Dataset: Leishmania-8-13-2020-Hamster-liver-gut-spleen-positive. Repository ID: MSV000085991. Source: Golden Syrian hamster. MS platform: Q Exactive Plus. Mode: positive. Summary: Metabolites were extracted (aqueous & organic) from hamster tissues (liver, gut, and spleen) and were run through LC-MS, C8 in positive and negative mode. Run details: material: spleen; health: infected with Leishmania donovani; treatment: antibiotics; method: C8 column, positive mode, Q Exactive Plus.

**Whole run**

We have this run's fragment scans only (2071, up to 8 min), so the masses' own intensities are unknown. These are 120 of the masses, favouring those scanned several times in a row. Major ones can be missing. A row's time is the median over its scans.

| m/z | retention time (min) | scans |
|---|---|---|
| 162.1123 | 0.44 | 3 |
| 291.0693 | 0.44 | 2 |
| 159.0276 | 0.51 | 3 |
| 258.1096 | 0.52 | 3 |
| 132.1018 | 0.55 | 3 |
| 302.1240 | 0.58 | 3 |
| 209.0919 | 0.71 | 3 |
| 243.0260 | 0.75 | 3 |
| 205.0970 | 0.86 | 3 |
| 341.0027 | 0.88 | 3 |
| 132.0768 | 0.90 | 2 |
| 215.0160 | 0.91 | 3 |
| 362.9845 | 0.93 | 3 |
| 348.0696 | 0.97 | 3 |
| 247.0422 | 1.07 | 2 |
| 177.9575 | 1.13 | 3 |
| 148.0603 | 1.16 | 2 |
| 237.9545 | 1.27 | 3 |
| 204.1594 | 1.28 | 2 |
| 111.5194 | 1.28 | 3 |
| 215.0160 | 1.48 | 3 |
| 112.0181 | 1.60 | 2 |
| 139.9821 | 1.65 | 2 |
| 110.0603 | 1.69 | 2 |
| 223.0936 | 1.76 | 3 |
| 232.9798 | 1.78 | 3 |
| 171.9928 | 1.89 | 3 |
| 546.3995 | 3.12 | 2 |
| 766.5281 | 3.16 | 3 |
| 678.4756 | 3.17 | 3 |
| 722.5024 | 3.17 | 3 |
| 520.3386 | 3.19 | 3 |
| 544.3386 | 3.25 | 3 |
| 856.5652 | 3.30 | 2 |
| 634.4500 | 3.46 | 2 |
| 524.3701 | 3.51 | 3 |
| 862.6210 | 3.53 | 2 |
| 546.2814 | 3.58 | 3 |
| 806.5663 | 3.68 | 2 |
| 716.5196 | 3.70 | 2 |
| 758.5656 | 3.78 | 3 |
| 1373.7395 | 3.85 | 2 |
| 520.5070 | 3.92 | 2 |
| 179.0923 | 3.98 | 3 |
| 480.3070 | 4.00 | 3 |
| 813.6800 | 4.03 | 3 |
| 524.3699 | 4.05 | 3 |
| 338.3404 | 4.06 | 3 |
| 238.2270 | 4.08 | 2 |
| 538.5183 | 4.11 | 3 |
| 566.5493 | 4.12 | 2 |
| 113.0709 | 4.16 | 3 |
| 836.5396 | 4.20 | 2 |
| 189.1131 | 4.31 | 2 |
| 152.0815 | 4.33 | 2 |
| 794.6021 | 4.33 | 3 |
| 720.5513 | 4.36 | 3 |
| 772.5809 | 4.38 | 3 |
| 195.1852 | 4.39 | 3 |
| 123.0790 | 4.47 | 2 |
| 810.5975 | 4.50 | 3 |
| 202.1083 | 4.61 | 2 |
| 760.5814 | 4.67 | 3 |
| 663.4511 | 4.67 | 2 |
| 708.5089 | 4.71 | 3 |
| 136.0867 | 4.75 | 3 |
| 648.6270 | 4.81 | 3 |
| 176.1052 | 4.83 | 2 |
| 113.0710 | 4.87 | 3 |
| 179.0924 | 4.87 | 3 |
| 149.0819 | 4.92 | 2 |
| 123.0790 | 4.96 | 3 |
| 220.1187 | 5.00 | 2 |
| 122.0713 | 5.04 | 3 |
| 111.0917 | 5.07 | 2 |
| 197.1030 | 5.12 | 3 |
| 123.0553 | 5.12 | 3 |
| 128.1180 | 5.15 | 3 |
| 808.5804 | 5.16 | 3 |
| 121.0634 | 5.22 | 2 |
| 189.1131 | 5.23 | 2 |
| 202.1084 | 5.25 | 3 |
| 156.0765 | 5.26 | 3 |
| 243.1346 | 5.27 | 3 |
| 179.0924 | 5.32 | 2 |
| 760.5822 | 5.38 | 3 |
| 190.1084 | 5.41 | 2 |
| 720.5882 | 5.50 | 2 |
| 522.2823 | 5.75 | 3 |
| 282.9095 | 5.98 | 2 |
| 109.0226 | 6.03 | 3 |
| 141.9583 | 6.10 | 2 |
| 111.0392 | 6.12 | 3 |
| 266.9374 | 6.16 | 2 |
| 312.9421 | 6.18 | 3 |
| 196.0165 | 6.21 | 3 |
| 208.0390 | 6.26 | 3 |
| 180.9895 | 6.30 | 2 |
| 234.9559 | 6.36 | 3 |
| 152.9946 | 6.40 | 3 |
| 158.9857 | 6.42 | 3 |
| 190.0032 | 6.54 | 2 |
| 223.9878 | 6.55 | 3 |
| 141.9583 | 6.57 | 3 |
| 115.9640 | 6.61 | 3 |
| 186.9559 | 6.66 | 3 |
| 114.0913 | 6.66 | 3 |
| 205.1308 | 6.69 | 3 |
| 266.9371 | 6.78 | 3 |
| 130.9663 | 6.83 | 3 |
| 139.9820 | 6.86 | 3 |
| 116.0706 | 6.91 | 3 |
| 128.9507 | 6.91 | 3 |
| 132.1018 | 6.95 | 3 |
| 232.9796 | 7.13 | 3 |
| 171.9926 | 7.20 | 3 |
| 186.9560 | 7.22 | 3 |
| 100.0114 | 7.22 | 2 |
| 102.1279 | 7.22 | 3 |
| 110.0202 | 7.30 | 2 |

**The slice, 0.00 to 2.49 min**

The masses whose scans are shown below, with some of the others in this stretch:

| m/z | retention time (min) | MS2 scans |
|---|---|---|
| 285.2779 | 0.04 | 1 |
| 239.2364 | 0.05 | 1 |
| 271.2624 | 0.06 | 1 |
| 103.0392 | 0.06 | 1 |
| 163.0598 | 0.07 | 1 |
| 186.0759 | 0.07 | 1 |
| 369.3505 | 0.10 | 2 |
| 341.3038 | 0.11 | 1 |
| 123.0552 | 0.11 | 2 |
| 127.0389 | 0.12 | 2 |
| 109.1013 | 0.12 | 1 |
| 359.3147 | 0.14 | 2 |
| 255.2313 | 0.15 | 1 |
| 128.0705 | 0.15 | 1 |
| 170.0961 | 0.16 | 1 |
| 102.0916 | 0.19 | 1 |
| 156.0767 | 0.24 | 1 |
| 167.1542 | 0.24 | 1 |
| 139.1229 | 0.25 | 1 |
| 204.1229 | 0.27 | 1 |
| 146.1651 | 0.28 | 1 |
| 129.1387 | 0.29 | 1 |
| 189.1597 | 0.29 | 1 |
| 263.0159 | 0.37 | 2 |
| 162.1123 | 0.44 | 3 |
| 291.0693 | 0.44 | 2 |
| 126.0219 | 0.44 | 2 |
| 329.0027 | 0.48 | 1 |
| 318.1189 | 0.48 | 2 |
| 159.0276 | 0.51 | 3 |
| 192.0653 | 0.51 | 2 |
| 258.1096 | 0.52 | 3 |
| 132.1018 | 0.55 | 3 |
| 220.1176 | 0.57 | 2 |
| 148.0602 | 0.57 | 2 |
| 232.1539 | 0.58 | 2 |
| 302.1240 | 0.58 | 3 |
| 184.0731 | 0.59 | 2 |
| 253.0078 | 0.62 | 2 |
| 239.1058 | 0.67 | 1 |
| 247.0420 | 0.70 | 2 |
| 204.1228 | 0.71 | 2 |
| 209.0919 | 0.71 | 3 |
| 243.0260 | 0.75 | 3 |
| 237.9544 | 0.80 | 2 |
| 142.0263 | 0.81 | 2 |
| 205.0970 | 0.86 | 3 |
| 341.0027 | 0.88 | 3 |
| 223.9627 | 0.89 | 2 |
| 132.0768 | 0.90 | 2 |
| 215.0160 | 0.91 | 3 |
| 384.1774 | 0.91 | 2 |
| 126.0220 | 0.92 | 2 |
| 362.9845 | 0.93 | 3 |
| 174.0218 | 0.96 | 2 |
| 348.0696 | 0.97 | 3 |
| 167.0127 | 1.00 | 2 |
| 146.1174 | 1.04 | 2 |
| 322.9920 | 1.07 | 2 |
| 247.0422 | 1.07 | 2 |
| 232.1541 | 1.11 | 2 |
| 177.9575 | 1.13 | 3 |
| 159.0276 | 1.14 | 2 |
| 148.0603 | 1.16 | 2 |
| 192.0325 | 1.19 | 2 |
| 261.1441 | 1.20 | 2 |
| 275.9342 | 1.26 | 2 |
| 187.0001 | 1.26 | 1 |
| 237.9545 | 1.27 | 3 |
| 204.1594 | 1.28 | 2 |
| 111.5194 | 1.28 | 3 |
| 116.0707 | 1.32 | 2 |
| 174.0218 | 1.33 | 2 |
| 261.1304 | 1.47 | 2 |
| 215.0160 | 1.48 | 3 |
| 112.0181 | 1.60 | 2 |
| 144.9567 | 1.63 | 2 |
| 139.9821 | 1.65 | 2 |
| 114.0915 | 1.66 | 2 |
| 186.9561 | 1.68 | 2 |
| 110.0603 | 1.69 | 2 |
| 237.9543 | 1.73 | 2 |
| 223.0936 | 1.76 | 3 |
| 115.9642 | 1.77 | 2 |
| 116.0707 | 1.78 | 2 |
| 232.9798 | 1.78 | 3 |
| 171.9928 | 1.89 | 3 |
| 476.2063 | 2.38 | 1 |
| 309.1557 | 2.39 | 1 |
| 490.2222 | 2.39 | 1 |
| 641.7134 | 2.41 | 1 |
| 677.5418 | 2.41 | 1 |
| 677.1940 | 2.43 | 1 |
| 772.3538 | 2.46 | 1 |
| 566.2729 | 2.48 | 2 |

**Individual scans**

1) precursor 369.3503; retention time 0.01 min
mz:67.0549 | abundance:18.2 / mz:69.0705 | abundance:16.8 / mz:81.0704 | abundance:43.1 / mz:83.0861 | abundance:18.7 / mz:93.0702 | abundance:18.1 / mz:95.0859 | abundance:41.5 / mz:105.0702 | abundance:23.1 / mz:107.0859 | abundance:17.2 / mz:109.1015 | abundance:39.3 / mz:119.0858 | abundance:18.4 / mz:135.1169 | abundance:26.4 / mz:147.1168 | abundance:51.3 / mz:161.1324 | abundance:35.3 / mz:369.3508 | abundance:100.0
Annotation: Composition C27H45+; not identified further. Estimated probability 1.00. Class: Steroids and steroid derivatives.
Fragment ions: 67.0549 C5H7+ | 69.0705 C5H9+ | 81.0704 C6H9+ | 83.0861 C6H11+ | 93.0702 C7H9+ | 95.0859 C7H11+ | 105.0702 C8H9+ | 107.0859 C8H11+ | 109.1015 C8H13+ | 119.0858 C9H11+ | 135.1169 C10H15+ | 147.1168 C11H15+ | 161.1324 C12H17+ | 369.3508 C27H45+ (precursor)

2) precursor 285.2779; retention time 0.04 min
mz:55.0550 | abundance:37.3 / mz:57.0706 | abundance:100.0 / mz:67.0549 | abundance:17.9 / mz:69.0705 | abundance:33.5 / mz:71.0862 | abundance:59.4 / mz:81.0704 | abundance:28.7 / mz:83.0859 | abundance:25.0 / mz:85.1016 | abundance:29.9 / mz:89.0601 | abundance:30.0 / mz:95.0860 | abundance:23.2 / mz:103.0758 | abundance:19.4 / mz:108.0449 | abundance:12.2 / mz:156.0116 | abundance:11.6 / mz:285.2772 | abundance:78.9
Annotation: Formula C18H36O2, ion [M+H]+. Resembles Methyl heptadecanoate (CCCCCCCCCCCCCCCCC(=O)OC) but not peak for peak; possibly an isomer. Shorthand FA 17:0 methyl ester. The spectrum does not place double bonds or branches. Belongs to Fatty Acyls.
Fragment ions: 57.0706 C4H9+ | 67.0549 C5H7+ | 69.0705 C5H9+ | 71.0862 C5H11+ | 81.0704 C6H9+ | 83.0859 C6H11+ | 95.0860 C7H11+ | 103.0758 C5H11O2+ | 285.2772 C18H37O2+ (precursor)

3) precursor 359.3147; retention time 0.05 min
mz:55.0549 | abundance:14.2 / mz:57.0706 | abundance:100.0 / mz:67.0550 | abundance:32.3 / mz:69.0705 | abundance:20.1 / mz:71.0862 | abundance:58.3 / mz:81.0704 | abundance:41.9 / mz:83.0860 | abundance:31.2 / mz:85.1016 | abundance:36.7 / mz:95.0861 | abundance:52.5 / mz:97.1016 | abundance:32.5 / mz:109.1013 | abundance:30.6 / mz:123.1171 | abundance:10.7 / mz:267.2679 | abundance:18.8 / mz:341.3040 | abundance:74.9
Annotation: C21H42O4, seen as [M+H]+: MG 18:0. Belongs to monoacylglycerol.
Fragment ions: 55.0549 C4H7+ | 57.0706 C4H9+ | 67.0550 C5H7+ | 69.0705 C5H9+ | 71.0862 C5H11+ | 81.0704 C6H9+ | 83.0860 C6H11+ | 85.1016 C6H13+ | 95.0861 C7H11+ | 97.1016 C7H13+ | 109.1013 C8H13+ | 123.1171 C9H15+

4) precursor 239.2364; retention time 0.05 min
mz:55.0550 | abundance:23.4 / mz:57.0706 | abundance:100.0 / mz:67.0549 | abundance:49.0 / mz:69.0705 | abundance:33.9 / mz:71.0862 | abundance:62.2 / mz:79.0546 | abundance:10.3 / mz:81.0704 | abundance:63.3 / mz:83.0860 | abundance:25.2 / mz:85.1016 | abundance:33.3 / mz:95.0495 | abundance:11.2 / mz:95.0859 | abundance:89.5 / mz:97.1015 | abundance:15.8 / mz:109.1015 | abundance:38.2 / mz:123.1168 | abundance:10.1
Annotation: Composition C16H31O+; not identified further. Estimated probability 1.00. Class: Fatty Acyls.
Fragment ions: 55.0550 C4H7+ | 57.0706 C4H9+ | 67.0549 C5H7+ | 69.0705 C5H9+ | 71.0862 C5H11+ | 79.0546 C6H7+ | 81.0704 C6H9+ | 83.0860 C6H11+ | 85.1016 C6H13+ | 95.0859 C7H11+ | 97.1015 C7H13+ | 109.1015 C8H13+ | 123.1168 C9H15+

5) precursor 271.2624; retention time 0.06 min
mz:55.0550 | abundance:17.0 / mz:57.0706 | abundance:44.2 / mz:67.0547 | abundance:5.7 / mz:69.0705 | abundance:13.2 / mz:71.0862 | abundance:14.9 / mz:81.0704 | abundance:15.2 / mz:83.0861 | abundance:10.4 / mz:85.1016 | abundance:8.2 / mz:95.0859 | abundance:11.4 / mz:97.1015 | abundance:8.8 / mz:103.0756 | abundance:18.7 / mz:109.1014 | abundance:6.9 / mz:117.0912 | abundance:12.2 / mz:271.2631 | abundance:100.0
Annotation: Ion C17H35O2+, likely [M+H]+ of C17H34O2; structure open. Estimated probability 0.96. Class: Fatty Acyls.
Ranked candidates for C17H34O2 [M+H]+: Methyl hexadecanoate, CCCCCCCCCCCCCCCC(=O)OC: 37% | other: 63%
Fragment ions: 55.0550 C4H7+ | 57.0706 C4H9+ | 67.0547 C5H7+ | 69.0705 C5H9+ | 71.0862 C5H11+ | 81.0704 C6H9+ | 83.0861 C6H11+ | 85.1016 C6H13+ | 95.0859 C7H11+ | 97.1015 C7H13+ | 103.0756 C5H11O2+ | 109.1014 C8H13+ | 117.0912 C6H13O2+ | 271.2631 C17H35O2+ (precursor)

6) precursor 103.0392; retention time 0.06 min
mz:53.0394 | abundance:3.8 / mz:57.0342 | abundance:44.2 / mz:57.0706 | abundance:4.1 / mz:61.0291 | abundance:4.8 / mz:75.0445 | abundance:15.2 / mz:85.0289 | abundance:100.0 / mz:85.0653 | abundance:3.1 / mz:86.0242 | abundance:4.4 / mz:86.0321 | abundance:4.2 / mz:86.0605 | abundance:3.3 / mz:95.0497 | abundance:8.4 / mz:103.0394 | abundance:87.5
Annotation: Ion C4H7O3+, likely [M+H]+ of C4H6O3; structure open. Estimated probability 0.98.
Ranked candidates for C4H6O3 [M+H]+: 2-Oxobutyric acid, CCC(=O)C(=O)O: 12% | 3-hydroxy-2-methoxyprop-2-enal, COC(C=O)=CO: 10% | Methyl pyruvate, COC(=O)C(C)=O: 5% | Acetoacetic acid, CC(=O)CC(=O)O: 4% | other: 69%
Fragment ions: 57.0342 C3H5O+ | 61.0291 C2H5O2+ | 75.0445 C3H7O2+ | 85.0289 C4H5O2+ | 103.0394 C4H7O3+ (precursor)

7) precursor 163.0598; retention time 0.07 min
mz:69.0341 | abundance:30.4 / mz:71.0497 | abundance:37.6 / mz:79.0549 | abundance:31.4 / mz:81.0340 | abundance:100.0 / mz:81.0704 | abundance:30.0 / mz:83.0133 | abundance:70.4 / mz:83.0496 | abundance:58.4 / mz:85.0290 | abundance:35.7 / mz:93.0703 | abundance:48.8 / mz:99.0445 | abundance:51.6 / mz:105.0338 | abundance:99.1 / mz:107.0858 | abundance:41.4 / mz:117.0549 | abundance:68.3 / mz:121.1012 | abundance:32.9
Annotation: Composition C6H11O5+; not identified further. Estimated probability 0.98.
Fragment ions: 69.0341 C4H5O+ | 71.0497 C4H7O+ | 81.0340 C5H5O+ | 83.0133 C4H3O2+ | 83.0496 C5H7O+ | 85.0290 C4H5O2+ | 99.0445 C5H7O2+ | 117.0549 C5H9O3+

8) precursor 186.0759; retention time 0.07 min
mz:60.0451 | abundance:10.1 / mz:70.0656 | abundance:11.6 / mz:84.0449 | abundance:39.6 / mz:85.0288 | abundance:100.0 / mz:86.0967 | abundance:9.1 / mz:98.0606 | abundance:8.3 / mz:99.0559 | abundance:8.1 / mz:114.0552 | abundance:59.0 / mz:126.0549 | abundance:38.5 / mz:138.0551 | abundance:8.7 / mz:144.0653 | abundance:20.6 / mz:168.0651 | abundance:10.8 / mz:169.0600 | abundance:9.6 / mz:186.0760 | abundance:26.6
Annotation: Composition C8H12NO4+; not identified further. Estimated probability 0.99.
Fragment ions: 60.0451 C2H6NO+ | 70.0656 C4H8N+ | 84.0449 C4H6NO+ | 85.0288 C4H5O2+ | 86.0967 C5H12N+ | 98.0606 C5H8NO+ | 114.0552 C5H8NO2+ | 126.0549 C6H8NO2+ | 138.0551 C7H8NO2+ | 144.0653 C6H10NO3+ | 168.0651 C8H10NO3+ | 186.0760 C8H12NO4+ (precursor)

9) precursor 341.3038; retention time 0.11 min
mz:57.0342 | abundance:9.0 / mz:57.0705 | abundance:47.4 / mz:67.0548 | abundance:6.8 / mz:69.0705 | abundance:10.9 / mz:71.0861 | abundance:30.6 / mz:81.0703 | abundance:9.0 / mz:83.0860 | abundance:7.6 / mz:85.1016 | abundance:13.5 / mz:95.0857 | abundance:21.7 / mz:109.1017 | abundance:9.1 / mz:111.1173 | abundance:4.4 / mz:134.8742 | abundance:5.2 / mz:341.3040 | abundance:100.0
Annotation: Comes out with scan 3, and the two masses fit one molecule, C21H42O4, as [M+H]+ there and [M+H-H2O]+ here. The ion is then C21H41O3+.
Fragment ions: 57.0342 C3H5O+ | 57.0705 C4H9+ | 67.0548 C5H7+ | 69.0705 C5H9+ | 71.0861 C5H11+ | 81.0703 C6H9+ | 83.0860 C6H11+ | 85.1016 C6H13+ | 95.0857 C7H11+ | 109.1017 C8H13+ | 111.1173 C8H15+ | 341.3040 C21H41O3+ (precursor)

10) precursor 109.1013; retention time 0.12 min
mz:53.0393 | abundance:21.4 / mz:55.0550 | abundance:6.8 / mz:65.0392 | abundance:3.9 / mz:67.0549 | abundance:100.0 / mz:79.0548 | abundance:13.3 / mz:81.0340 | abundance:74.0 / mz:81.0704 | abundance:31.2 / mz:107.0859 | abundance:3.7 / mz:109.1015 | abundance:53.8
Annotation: Composition C8H13+; not identified further. Estimated probability 1.00.
Fragment ions: 53.0393 C4H5+ | 55.0550 C4H7+ | 67.0549 C5H7+ | 79.0548 C6H7+ | 81.0704 C6H9+ | 109.1015 C8H13+ (precursor)

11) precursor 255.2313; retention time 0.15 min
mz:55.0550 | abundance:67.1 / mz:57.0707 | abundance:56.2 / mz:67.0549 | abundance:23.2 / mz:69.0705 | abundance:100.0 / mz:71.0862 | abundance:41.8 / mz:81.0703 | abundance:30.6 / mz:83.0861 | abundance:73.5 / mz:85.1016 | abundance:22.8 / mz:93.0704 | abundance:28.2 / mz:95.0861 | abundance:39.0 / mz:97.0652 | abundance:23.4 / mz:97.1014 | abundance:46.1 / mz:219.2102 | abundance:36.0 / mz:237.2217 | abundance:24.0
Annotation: Composition C16H31O2+; not identified further. Estimated probability 1.00. Class: Fatty Acyls.
Fragment ions: 55.0550 C4H7+ | 57.0707 C4H9+ | 67.0549 C5H7+ | 69.0705 C5H9+ | 71.0862 C5H11+ | 81.0703 C6H9+ | 83.0861 C6H11+ | 85.1016 C6H13+ | 93.0704 C7H9+ | 95.0861 C7H11+ | 97.0652 C6H9O+ | 97.1014 C7H13+ | 219.2102 C16H27+ | 237.2217 C16H29O+

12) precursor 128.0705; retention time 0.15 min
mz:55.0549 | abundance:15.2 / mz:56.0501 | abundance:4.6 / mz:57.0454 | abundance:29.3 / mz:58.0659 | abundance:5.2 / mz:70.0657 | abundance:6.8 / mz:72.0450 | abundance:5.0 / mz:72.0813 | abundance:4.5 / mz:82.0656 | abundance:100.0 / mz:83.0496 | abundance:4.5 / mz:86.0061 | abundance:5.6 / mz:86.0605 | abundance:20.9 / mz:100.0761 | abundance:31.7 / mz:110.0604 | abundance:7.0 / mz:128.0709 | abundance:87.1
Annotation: Composition C6H10NO2+; not identified further. Estimated probability 1.00.
Fragment ions: 55.0549 C4H7+ | 56.0501 C3H6N+ | 58.0659 C3H8N+ | 70.0657 C4H8N+ | 72.0450 C3H6NO+ | 72.0813 C4H10N+ | 82.0656 C5H8N+ | 83.0496 C5H7O+ | 86.0605 C4H8NO+ | 100.0761 C5H10NO+ | 110.0604 C6H8NO+ | 128.0709 C6H10NO2+ (precursor)

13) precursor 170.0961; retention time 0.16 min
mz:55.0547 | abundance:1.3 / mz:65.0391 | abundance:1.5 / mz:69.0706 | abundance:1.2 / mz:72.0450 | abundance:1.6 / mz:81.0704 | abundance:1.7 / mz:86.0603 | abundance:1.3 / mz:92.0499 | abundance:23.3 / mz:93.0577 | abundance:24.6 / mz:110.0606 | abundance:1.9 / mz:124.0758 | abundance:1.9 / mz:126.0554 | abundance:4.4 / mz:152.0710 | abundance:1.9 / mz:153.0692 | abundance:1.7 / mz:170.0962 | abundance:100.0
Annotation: Composition C12H12N+; not identified further. Estimated probability 1.00. Class: Benzene and substituted derivatives.
Fragment ions: 55.0547 C4H7+ | 65.0391 C5H5+ | 81.0704 C6H9+ | 92.0499 C6H6N+ | 93.0577 C6H7N+• | 170.0962 C12H12N+ (precursor)

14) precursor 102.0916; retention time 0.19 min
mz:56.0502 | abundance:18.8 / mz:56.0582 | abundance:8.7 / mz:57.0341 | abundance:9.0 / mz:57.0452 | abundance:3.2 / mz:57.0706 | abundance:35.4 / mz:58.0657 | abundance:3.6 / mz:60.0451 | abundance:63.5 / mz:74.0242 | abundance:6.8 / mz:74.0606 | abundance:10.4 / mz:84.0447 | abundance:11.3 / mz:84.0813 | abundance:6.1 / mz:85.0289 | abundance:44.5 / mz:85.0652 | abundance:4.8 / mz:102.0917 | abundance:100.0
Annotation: Composition C5H12NO+; not identified further. Estimated probability 0.90.
Fragment ions: 56.0502 C3H6N+ | 57.0341 C3H5O+ | 57.0706 C4H9+ | 58.0657 C3H8N+ | 60.0451 C2H6NO+ | 74.0606 C3H8NO+ | 84.0813 C5H10N+ | 85.0652 C5H9O+ | 102.0917 C5H12NO+ (precursor)

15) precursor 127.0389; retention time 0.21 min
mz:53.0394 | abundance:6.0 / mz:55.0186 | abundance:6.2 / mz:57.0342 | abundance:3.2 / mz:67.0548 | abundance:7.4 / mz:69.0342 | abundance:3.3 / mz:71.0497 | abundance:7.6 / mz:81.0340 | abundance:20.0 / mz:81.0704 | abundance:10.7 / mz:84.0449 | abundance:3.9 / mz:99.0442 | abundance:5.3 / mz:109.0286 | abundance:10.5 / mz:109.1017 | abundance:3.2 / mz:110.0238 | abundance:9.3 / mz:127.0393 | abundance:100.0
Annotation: Composition C6H7O3+; not identified further. Estimated probability 1.00.
Fragment ions: 53.0394 C4H5+ | 55.0186 C3H3O+ | 57.0342 C3H5O+ | 69.0342 C4H5O+ | 71.0497 C4H7O+ | 81.0340 C5H5O+ | 99.0442 C5H7O2+ | 109.0286 C6H5O2+ | 127.0393 C6H7O3+ (precursor)

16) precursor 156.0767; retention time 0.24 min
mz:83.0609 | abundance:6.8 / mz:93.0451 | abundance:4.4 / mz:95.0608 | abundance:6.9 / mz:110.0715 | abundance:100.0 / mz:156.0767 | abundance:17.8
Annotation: histidine, C6H9N3O2, [M+H]+, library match (level 2). SMILES C(N)(Cc1cnc[nH]1)C(=O)O. Belongs to Organic acids and derivatives / Carboxylic acids and derivatives.
Fragment ions: 83.0609 C4H7N2+ (piece *Cc1cnc[nH]1) | 93.0451 C5H5N2+ | 95.0608 C5H7N2+ | 110.0715 C5H8N3+ histidine immonium | 156.0767 C6H10N3O2+ (precursor)

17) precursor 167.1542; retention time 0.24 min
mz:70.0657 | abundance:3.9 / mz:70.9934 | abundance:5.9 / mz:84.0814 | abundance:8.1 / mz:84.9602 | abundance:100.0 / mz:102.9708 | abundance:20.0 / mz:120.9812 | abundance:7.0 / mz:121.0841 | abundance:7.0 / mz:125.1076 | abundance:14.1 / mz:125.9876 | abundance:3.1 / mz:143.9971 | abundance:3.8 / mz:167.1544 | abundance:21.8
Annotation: Ion formula probably C10H19N2+. This spectrum alone may not be enough to confirm it. Much of the strong signal is not assigned to this ion.

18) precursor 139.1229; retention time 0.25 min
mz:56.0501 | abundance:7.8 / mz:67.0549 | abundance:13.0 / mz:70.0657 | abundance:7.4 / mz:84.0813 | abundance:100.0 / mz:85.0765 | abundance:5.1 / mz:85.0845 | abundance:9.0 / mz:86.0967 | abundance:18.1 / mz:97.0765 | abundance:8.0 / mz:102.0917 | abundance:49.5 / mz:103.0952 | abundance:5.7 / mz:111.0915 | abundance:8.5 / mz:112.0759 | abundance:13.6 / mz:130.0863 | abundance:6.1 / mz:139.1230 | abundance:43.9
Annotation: Ion C8H15N2+, likely [M+H]+ of C8H14N2; structure open. Estimated probability 0.95.
Fragment ions: 56.0501 C3H6N+ | 67.0549 C5H7+ | 70.0657 C4H8N+ | 84.0813 C5H10N+ | 85.0765 C4H9N2+ | 86.0967 C5H12N+ | 97.0765 C5H9N2+ | 111.0915 C6H11N2+ | 139.1230 C8H15N2+ (precursor)

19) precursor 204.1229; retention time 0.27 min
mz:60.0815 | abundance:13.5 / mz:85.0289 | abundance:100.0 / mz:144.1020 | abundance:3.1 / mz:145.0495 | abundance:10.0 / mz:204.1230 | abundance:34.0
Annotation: Composition C9H18NO4+; not identified further. Estimated probability 1.00. Class: Carboxylic acids and derivatives.
Fragment ions: 60.0815 C3H10N+ | 85.0289 C4H5O2+ | 145.0495 C6H9O4+ | 204.1230 C9H18NO4+ (precursor)

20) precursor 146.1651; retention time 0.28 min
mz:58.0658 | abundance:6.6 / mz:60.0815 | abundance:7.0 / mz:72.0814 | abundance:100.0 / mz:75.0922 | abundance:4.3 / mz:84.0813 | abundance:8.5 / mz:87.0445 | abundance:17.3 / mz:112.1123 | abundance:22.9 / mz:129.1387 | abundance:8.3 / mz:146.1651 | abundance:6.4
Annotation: spermidine, C7H19N3, [M+H]+, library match (level 2). SMILES NCCCCNCCCN. (Organic nitrogen compounds > Organonitrogen compounds).
Fragment ions: 58.0658 C3H8N+ | 72.0814 C4H10N+ (piece *CCCCN) | 75.0922 C3H11N2+ | 129.1387 C7H17N2+ | 146.1651 C7H20N3+ (precursor)

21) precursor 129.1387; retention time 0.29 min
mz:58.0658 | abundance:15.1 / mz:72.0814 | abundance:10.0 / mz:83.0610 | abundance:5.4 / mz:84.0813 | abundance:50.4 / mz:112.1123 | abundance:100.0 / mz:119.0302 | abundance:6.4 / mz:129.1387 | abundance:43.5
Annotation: Elutes with scan 20, and together they fit one molecule, C7H19N3, as [M+H]+ there and [M+H-NH3]+ here. That would make the ion C7H17N2+.
Fragment ions: 58.0658 C3H8N+ | 72.0814 C4H10N+ | 84.0813 C5H10N+ | 112.1123 C7H14N+ | 129.1387 C7H17N2+ (precursor)

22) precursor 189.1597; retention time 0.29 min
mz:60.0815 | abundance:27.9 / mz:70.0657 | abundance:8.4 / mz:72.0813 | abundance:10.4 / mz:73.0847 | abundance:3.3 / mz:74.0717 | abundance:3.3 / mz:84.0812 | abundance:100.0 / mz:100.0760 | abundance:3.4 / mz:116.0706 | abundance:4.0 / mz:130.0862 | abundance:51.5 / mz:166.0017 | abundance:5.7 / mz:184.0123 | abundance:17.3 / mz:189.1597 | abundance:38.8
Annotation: Composition C9H21N2O2+; not identified further. Estimated probability 1.00. Class: Carboxylic acids and derivatives.
Fragment ions: 60.0815 C3H10N+ | 70.0657 C4H8N+ | 72.0813 C4H10N+ | 84.0812 C5H10N+ | 130.0862 C6H12NO2+ | 189.1597 C9H21N2O2+ (precursor)

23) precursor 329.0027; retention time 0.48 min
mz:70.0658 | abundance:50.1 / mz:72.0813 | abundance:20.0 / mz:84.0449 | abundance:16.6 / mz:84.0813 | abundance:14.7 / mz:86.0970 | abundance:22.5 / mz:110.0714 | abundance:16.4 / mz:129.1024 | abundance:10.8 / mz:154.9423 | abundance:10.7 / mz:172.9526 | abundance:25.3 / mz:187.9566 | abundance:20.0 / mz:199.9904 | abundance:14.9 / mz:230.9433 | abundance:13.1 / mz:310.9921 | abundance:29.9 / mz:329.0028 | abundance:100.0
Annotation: Low-mass fragments fit 110.0714 C5H8N3+, 86.0970 C5H12N+, 84.0813 C5H10N+, 84.0449 C4H6NO+, 72.0813 C4H10N+, 70.0658 C4H8N+. Often a marker: 110.0714 (histidine immonium), 84.0813 (lysine or pipecolate immonium), 84.0449 (glutamate or glutamine fragment); isomers are possible. Formula: undetermined. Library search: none.

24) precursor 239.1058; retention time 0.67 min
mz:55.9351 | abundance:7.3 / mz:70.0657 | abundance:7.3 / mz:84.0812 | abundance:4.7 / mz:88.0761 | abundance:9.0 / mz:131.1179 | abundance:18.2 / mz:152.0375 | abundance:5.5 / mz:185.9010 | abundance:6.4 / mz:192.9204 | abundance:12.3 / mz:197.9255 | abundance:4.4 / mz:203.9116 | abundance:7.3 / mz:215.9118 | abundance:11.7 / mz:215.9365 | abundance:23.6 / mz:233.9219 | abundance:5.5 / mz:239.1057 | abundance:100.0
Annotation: Ion formula probably C8H19N2O4S+.

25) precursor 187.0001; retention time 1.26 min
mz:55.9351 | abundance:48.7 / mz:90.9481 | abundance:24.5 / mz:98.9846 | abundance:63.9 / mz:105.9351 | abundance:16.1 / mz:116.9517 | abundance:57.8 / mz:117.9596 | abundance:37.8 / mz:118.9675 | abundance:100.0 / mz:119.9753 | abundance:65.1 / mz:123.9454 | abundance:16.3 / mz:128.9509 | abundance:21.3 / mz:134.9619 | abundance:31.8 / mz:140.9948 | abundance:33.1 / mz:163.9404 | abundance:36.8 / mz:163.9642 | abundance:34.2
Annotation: Composition C3H8O7P+; not identified further. Much of the strong signal is not assigned to this ion.

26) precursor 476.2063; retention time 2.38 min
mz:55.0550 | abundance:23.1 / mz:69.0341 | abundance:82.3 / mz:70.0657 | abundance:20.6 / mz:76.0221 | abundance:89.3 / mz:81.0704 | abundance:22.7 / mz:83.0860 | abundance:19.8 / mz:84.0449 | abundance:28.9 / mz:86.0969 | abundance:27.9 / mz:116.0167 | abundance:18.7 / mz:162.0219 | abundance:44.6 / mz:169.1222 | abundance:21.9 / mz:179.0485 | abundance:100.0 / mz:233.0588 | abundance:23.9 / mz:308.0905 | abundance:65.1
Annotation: Ion formula probably C20H34N3O8S+. Estimated probability 0.69. Class: Carboxylic acids and derivatives.
Ranked candidates for C20H33N3O8S [M+H]+: CCCCCC1OC1C(CC=O)SCC(NC(=O)CCC(N)C(=O)O)C(=O)NCC(=O)O (in silico): 7% | CCCCCC(O)C(C=CC=O)SCC(NC(=O)CCC(N)C(=O)O)C(=O)NCC(=O)O (in silico): 4% | other: 89%
Fragment ions: 55.0550 C4H7+ | 69.0341 C4H5O+ | 70.0657 C4H8N+ | 76.0221 C2H6NS+ | 81.0704 C6H9+ | 83.0860 C6H11+ | 84.0449 C4H6NO+ | 86.0969 C5H12N+ | 116.0167 C4H6NOS+ | 162.0219 C5H8NO3S+ | 169.1222 C10H17O2+ | 179.0485 C5H11N2O3S+ | 308.0905 C10H18N3O6S+

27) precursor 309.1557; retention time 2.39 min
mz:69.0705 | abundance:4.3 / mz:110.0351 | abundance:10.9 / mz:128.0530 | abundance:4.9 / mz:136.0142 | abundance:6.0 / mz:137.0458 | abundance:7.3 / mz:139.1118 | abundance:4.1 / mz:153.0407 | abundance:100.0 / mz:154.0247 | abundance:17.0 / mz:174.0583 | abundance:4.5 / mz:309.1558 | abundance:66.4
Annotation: Tentative formulas, best first: C14H21N4O4+, score 0.68. The first would be C14H20N4O4 as [M+H]+. If C14H21N4O4+: fragment formulas: 154.0247 C5H4N3O3+, 153.0407 C5H5N4O2+, 139.1118 C9H15O+, 137.0458 C5H5N4O+, 110.0351 C4H4N3O+, 69.0705 C5H9+. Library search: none.

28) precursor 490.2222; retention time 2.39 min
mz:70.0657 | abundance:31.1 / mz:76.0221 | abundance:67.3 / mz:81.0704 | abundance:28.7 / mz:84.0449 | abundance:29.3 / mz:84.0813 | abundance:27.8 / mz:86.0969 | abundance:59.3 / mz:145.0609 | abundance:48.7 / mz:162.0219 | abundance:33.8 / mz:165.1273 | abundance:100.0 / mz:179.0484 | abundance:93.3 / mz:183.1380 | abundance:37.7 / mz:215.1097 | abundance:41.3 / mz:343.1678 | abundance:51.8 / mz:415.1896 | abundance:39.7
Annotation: Ion C21H36N3O8S+, likely [M+H]+ of C21H35N3O8S; structure open. Estimated probability 0.74. Class: Carboxylic acids and derivatives. A better scan would help confirm this.
Fragment ions: 70.0657 C4H8N+ | 76.0221 C2H6NS+ | 81.0704 C6H9+ | 84.0449 C4H6NO+ | 84.0813 C5H10N+ | 86.0969 C5H12N+ | 145.0609 C5H9N2O3+ | 162.0219 C5H8NO3S+ | 165.1273 C11H17O+ | 179.0484 C5H11N2O3S+ | 183.1380 C11H19O2+ | 215.1097 C11H19O2S+ | 415.1896 C19H31N2O6S+

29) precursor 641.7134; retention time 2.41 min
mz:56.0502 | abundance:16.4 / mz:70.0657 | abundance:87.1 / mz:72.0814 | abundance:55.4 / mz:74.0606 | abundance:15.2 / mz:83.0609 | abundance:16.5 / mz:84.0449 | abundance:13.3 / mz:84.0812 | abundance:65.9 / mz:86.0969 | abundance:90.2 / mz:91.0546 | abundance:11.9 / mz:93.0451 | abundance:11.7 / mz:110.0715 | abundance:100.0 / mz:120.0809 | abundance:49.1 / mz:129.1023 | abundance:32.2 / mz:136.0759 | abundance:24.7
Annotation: Low-mass fragments fit 120.0809 C8H10N+, 110.0715 C5H8N3+, 93.0451 C5H5N2+, 91.0546 C7H7+, 86.0969 C5H12N+, 84.0812 C5H10N+, 84.0449 C4H6NO+, 83.0609 C4H7N2+, 74.0606 C3H8NO+, 72.0814 C4H10N+, 70.0657 C4H8N+, 56.0502 C3H6N+. Often a marker: 120.0809 (phenylalanine immonium), 110.0715 (histidine immonium), 86.0969 (leucine or isoleucine immonium); isomers are possible. Formula: undetermined. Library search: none.

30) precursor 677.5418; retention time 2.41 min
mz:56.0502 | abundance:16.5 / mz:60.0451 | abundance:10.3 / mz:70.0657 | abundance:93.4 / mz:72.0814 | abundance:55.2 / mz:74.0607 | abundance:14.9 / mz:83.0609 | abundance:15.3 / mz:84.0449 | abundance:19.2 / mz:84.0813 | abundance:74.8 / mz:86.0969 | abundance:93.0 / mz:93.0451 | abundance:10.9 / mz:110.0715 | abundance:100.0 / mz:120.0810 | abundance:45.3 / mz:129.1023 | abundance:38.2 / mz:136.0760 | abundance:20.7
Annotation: Low-mass fragments fit 120.0810 C8H10N+, 110.0715 C5H8N3+, 93.0451 C5H5N2+, 86.0969 C5H12N+, 84.0813 C5H10N+, 84.0449 C4H6NO+, 83.0609 C4H7N2+, 74.0607 C3H8NO+, 72.0814 C4H10N+, 70.0657 C4H8N+, 60.0451 C2H6NO+, 56.0502 C3H6N+. Often a marker: 120.0810 (phenylalanine immonium), 110.0715 (histidine immonium), 86.0969 (leucine or isoleucine immonium); isomers are possible. Formula: undetermined. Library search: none.

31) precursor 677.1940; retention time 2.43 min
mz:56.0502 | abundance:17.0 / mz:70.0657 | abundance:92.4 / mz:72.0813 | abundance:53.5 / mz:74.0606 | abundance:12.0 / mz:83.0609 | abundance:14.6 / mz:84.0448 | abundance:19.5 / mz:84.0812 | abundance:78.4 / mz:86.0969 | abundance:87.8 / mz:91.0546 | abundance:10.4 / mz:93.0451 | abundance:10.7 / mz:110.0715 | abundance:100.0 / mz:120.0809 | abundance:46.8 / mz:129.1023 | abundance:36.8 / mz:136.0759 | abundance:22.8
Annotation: Low-mass fragments fit 120.0809 C8H10N+, 110.0715 C5H8N3+, 93.0451 C5H5N2+, 91.0546 C7H7+, 86.0969 C5H12N+, 84.0812 C5H10N+, 84.0448 C4H6NO+, 83.0609 C4H7N2+, 74.0606 C3H8NO+, 72.0813 C4H10N+, 70.0657 C4H8N+, 56.0502 C3H6N+. Often a marker: 120.0809 (phenylalanine immonium), 110.0715 (histidine immonium), 86.0969 (leucine or isoleucine immonium); isomers are possible. Formula: undetermined. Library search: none.

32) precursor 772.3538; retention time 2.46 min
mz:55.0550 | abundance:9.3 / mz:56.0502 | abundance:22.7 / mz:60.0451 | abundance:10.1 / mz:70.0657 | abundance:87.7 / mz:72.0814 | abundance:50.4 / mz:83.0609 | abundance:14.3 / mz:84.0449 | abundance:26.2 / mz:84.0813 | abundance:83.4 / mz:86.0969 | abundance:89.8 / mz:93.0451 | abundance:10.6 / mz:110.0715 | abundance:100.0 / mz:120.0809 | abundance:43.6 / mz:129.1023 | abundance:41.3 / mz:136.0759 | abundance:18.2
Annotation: Low-mass fragments fit 120.0809 C8H10N+, 110.0715 C5H8N3+, 93.0451 C5H5N2+, 86.0969 C5H12N+, 84.0813 C5H10N+, 84.0449 C4H6NO+, 83.0609 C4H7N2+, 72.0814 C4H10N+, 70.0657 C4H8N+, 60.0451 C2H6NO+, 56.0502 C3H6N+, 55.0550 C4H7+. Often a marker: 120.0809 (phenylalanine immonium), 110.0715 (histidine immonium), 86.0969 (leucine or isoleucine immonium); isomers are possible. Formula: undetermined. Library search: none.

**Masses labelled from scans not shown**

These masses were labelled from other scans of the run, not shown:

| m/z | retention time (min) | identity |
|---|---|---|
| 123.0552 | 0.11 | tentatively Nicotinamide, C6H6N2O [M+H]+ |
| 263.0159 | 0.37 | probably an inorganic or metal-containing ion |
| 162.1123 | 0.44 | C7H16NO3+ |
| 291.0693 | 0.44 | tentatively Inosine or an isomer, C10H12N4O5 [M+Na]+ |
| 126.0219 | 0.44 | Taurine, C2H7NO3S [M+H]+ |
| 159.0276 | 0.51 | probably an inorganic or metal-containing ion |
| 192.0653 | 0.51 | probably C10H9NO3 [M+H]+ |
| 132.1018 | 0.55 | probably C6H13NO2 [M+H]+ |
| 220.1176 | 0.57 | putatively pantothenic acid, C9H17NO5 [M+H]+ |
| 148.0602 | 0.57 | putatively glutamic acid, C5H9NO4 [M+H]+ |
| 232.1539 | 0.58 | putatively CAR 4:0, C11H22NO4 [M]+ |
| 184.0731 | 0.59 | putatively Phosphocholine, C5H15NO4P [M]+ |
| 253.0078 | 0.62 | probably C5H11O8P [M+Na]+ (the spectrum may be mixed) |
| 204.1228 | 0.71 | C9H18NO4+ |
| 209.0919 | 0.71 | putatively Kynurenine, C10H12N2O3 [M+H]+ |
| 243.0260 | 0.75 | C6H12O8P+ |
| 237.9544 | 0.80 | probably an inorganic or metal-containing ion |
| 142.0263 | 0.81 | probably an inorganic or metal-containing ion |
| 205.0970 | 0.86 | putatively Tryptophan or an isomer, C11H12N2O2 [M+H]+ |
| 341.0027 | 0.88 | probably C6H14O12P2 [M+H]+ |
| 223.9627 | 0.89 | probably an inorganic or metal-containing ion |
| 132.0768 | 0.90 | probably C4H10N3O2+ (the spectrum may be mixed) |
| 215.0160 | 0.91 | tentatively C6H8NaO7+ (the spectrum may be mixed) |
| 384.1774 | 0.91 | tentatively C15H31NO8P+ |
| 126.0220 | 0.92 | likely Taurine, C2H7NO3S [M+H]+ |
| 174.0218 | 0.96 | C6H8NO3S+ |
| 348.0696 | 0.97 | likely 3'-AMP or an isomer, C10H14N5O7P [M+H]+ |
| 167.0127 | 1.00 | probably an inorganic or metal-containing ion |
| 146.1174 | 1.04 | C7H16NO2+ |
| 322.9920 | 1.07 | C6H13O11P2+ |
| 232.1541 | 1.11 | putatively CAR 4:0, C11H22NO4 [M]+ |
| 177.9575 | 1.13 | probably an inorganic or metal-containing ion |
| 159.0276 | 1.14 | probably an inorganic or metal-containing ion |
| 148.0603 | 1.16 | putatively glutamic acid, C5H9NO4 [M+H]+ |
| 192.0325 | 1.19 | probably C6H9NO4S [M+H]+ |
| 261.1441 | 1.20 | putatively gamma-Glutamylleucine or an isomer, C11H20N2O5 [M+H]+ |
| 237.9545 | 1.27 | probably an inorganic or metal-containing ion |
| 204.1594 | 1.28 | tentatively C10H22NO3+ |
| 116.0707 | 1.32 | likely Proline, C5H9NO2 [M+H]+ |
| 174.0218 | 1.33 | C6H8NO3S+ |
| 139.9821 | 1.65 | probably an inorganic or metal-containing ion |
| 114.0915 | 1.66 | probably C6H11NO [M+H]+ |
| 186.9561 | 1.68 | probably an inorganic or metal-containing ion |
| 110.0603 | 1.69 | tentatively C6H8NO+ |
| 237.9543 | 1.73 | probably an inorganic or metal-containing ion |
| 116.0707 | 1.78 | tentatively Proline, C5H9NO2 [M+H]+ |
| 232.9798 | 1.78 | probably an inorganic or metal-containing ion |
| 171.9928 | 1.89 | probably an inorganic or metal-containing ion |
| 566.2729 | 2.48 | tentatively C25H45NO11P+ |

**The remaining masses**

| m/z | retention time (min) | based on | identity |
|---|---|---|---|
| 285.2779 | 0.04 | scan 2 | tentatively Methyl heptadecanoate or an isomer, C18H36O2 [M+H]+, often an added standard |
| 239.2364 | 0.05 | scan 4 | C16H31O+ |
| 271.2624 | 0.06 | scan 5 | probably C17H34O2 [M+H]+ |
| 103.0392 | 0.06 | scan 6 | probably C4H6O3 [M+H]+ |
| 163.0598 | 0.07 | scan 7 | C6H11O5+ |
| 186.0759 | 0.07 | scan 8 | C8H12NO4+ |
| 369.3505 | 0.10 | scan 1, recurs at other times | C27H45+ (perhaps background, or a peak's tail) |
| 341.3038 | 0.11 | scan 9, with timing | probably [M+H-H2O]+ of the molecule that gives 359.3147 (putatively MG 18:0) |
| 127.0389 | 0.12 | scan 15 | C6H7O3+ |
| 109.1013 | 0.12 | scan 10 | C8H13+ |
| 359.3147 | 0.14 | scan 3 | putatively MG 18:0, C21H42O4 [M+H]+ |
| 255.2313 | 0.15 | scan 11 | C16H31O2+ |
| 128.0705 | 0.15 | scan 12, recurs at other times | C6H10NO2+ (perhaps background, or a peak's tail) |
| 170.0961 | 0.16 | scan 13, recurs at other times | C12H12N+ (perhaps background, or a peak's tail) |
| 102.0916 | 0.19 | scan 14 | C5H12NO+ |
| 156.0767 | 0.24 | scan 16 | putatively histidine, C6H9N3O2 [M+H]+ |
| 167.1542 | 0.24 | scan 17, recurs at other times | tentatively C10H19N2+ (the spectrum may be mixed) (perhaps background, or a peak's tail) |
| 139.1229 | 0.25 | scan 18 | probably C8H14N2 [M+H]+ |
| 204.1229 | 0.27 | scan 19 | C9H18NO4+ |
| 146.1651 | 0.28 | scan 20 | putatively spermidine, C7H19N3 [M+H]+ |
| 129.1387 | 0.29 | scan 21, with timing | probably [M+H-NH3]+ of the molecule that gives 146.1651 (putatively spermidine) |
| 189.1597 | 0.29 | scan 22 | C9H21N2O2+ |
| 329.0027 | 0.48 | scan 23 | not assigned |
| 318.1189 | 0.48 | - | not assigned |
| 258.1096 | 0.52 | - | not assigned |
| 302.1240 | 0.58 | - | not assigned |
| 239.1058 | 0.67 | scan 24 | tentatively C8H19N2O4S+ |
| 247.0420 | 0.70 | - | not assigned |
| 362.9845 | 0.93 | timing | probably [M+Na]+ of the molecule that gives 341.0027 (C6H14O12P2) |
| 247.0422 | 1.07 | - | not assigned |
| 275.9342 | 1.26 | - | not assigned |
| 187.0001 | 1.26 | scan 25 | probably C3H8O7P+ (the spectrum may be mixed) |
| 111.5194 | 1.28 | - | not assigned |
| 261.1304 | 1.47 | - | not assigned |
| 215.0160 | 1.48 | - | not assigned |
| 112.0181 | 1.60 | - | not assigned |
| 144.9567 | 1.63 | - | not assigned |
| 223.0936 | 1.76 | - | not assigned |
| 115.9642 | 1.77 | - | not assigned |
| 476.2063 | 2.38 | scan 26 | tentatively C20H34N3O8S+ |
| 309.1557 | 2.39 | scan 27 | not assigned |
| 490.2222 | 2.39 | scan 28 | probably C21H35N3O8S [M+H]+ |
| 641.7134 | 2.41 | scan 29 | not assigned |
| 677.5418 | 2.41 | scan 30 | not assigned |
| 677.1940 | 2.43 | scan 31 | not assigned |
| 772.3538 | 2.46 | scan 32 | not assigned |

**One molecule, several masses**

- At 0.14 min, 2 masses probably come from one molecule, putatively MG 18:0 (C21H42O4): 359.3147 [M+H]+ and 341.3038 [M+H-H2O]+.
- At 0.28 min, 2 masses probably come from one molecule, putatively spermidine (C7H19N3): 146.1651 [M+H]+ and 129.1387 [M+H-NH3]+.
- At 0.88 min, 2 masses probably come from one molecule, C6H14O12P2: 341.0027 [M+H]+ and 362.9845 [M+Na]+.